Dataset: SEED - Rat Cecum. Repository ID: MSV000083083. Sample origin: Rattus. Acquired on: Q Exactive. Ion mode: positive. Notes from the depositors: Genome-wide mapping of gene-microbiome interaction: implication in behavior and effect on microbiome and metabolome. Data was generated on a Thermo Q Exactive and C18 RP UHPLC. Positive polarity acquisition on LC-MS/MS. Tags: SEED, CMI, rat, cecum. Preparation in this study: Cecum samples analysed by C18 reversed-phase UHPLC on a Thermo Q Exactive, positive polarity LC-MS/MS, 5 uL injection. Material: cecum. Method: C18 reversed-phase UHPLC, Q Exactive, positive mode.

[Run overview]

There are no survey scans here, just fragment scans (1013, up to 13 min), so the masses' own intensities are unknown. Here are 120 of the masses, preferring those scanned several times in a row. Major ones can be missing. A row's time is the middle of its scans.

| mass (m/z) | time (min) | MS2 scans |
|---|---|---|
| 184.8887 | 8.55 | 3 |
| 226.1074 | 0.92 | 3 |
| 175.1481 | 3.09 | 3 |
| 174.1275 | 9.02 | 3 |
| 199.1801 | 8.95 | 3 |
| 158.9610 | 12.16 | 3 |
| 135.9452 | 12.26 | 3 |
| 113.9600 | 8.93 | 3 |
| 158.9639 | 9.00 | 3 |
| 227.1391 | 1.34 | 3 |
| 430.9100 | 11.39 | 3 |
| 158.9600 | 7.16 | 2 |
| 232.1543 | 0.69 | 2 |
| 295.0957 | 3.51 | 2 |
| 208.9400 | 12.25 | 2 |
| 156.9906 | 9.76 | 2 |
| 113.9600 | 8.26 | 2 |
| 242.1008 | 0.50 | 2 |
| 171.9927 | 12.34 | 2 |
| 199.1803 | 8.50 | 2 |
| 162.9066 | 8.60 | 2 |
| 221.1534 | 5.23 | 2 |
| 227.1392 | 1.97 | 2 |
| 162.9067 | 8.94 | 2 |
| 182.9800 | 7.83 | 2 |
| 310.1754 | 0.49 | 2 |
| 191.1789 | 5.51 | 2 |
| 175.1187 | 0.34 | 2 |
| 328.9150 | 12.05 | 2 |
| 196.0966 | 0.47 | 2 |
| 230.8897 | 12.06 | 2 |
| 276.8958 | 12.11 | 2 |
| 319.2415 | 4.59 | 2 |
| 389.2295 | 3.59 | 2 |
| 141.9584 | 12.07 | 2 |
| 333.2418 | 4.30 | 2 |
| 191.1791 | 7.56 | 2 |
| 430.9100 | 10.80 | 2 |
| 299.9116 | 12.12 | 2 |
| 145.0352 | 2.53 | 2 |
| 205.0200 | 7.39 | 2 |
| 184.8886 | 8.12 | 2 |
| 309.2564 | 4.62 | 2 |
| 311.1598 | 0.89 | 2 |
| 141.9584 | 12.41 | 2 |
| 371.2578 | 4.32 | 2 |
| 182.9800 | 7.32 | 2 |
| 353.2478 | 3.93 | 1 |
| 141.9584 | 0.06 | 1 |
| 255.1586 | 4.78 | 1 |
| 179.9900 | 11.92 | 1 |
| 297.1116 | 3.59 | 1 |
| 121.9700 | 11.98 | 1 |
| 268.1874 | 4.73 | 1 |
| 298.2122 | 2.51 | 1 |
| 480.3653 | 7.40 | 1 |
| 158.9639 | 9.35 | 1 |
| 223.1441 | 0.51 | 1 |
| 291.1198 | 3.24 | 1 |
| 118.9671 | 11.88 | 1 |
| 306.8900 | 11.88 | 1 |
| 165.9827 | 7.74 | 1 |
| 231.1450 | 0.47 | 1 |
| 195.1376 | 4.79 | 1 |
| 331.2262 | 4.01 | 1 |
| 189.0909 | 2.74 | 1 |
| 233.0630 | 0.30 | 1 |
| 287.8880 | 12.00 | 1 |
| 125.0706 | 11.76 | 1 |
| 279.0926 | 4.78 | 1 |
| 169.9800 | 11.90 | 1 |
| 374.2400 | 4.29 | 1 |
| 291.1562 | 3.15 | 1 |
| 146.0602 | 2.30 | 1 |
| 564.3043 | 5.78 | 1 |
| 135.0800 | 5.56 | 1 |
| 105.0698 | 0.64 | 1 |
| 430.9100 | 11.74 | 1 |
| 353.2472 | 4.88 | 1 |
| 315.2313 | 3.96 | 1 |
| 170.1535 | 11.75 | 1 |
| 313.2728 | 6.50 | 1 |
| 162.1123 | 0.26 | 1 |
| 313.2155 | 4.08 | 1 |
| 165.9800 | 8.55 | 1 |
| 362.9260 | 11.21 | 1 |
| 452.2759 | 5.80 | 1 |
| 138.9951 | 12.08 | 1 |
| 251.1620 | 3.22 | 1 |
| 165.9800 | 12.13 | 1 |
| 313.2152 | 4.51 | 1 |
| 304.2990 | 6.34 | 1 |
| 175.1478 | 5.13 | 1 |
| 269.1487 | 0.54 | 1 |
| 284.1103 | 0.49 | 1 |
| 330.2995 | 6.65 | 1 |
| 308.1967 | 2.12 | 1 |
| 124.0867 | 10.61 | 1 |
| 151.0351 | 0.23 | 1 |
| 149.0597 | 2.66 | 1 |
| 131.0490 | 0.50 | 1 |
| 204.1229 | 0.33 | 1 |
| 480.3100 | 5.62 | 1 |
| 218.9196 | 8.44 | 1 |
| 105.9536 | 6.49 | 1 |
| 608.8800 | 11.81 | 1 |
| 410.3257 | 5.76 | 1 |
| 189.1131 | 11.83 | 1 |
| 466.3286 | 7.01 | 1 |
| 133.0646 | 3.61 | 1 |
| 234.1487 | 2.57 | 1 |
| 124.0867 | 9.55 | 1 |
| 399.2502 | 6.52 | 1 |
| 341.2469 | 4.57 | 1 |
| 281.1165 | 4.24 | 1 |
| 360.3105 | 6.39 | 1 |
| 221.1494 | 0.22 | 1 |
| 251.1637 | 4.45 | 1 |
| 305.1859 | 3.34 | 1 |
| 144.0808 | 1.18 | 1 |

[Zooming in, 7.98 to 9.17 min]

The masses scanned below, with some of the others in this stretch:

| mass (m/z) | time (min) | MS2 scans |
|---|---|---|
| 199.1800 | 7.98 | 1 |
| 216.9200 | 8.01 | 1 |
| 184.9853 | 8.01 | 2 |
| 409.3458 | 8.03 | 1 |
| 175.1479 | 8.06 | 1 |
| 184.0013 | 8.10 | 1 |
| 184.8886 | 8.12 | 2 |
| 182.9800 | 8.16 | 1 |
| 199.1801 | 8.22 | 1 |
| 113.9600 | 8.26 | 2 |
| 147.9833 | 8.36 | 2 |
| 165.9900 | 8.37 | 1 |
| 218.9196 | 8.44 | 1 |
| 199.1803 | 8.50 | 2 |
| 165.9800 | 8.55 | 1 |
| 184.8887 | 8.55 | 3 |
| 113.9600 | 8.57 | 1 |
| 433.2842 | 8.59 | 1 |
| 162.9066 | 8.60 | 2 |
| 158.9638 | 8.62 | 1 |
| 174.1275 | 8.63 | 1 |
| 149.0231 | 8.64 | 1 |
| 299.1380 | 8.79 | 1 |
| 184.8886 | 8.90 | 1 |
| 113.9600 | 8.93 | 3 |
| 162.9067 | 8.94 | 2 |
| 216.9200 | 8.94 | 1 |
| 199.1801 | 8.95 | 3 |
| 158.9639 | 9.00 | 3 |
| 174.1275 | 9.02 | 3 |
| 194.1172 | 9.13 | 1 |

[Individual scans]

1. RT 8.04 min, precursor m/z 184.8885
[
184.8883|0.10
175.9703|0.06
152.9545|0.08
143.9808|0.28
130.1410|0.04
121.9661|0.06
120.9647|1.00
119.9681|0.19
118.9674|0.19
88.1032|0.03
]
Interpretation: Reads as inorganic or metal-containing ion. Confidence 0.80.

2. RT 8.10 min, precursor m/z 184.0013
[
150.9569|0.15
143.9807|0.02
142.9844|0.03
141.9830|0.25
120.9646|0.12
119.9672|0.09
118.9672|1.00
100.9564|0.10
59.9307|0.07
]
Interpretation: Reads as inorganic or metal-containing ion. Confidence 0.80.

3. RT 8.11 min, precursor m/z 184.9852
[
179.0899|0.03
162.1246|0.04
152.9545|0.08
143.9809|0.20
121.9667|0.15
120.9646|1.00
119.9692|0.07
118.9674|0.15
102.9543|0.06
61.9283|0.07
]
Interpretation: Reads as inorganic or metal-containing ion. Confidence 0.80.

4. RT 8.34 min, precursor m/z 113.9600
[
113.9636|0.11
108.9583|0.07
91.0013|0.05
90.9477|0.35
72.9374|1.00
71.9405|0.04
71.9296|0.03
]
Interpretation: Reads as inorganic or metal-containing ion. Confidence 0.80.

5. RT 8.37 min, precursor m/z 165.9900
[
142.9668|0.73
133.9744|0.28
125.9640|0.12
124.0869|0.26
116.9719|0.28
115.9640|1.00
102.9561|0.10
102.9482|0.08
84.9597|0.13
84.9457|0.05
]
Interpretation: Reads as inorganic or metal-containing ion. Confidence 0.80.

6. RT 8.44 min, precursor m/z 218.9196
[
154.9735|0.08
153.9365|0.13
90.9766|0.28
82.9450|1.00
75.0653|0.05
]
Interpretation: Reads as inorganic or metal-containing ion. Confidence 0.80.

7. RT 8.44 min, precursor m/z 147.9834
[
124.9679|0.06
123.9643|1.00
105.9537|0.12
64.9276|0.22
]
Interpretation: Reads as inorganic or metal-containing ion. Confidence 0.80.

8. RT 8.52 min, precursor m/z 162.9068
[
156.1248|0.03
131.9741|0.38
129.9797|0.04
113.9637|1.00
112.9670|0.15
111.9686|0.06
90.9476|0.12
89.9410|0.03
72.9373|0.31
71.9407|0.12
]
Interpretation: Reads as inorganic or metal-containing ion. Confidence 0.80.

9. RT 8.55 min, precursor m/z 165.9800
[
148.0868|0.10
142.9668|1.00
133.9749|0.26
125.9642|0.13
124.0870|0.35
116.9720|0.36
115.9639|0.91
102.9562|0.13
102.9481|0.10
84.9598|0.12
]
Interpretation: Reads as inorganic or metal-containing ion. Confidence 0.80.

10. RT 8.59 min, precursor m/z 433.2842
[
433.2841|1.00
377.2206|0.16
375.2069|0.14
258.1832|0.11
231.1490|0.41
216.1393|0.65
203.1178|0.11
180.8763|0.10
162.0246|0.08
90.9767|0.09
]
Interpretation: Composition C28H37N2O2+; not identified further.

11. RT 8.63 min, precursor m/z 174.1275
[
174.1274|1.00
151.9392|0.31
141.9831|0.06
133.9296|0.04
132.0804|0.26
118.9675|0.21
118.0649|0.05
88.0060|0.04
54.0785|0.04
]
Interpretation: Best ion formula, uncertain: C12H16N+. This scan alone may not settle the call.

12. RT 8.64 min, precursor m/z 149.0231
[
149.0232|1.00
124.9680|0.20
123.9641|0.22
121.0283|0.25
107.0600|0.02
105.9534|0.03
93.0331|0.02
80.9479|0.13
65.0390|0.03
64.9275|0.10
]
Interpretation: Composition C8H5O3+; not identified further.

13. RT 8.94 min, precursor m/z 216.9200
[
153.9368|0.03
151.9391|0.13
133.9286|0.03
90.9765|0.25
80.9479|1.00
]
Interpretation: Reads as inorganic or metal-containing ion. Confidence 0.80.

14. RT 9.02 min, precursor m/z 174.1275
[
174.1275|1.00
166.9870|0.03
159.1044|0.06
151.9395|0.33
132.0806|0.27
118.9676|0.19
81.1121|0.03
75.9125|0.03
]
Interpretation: Likely formula C12H15N ([M+H]+, ion C12H16N+).

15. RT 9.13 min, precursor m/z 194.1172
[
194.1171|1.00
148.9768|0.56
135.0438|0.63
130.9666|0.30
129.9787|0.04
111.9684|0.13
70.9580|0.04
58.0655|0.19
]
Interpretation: Likely formula C11H16NO2 ([M]+, ion C11H16NO2+).

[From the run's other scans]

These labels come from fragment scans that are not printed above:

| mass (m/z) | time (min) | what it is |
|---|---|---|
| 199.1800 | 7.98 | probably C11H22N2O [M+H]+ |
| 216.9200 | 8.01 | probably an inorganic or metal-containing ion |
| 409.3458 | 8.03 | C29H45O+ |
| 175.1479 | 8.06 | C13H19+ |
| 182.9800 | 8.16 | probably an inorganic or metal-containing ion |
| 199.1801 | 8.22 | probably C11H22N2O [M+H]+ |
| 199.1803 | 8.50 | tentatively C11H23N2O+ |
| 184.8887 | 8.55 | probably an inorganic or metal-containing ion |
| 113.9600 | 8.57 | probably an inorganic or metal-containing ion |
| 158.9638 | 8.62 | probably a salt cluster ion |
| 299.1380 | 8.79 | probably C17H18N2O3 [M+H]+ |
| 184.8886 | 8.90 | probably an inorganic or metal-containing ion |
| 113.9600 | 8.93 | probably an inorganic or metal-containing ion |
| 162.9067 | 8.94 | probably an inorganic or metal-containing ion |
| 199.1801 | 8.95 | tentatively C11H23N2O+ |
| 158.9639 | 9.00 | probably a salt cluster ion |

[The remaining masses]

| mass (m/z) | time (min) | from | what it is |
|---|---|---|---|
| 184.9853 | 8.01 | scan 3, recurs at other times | probably an inorganic or metal-containing ion (perhaps background, or a peak's tail) |
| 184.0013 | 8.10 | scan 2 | probably an inorganic or metal-containing ion |
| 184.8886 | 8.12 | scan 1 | probably an inorganic or metal-containing ion |
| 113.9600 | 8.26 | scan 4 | probably an inorganic or metal-containing ion |
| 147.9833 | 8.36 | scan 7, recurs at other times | probably an inorganic or metal-containing ion (perhaps background, or a peak's tail) |
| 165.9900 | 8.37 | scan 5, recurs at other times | probably an inorganic or metal-containing ion (perhaps background, or a peak's tail) |
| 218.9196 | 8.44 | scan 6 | probably an inorganic or metal-containing ion |
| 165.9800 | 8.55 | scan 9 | probably an inorganic or metal-containing ion |
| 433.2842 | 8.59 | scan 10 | probably C28H37N2O2+ |
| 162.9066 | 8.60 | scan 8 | probably an inorganic or metal-containing ion |
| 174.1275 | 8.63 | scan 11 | tentatively C12H16N+ |
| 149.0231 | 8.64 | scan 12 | probably C8H5O3+ |
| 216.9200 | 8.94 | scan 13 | probably an inorganic or metal-containing ion |
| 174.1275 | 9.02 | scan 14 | probably C12H15N [M+H]+ |
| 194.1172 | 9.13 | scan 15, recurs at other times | probably C11H16NO2 [M]+ (perhaps background, or a peak's tail) |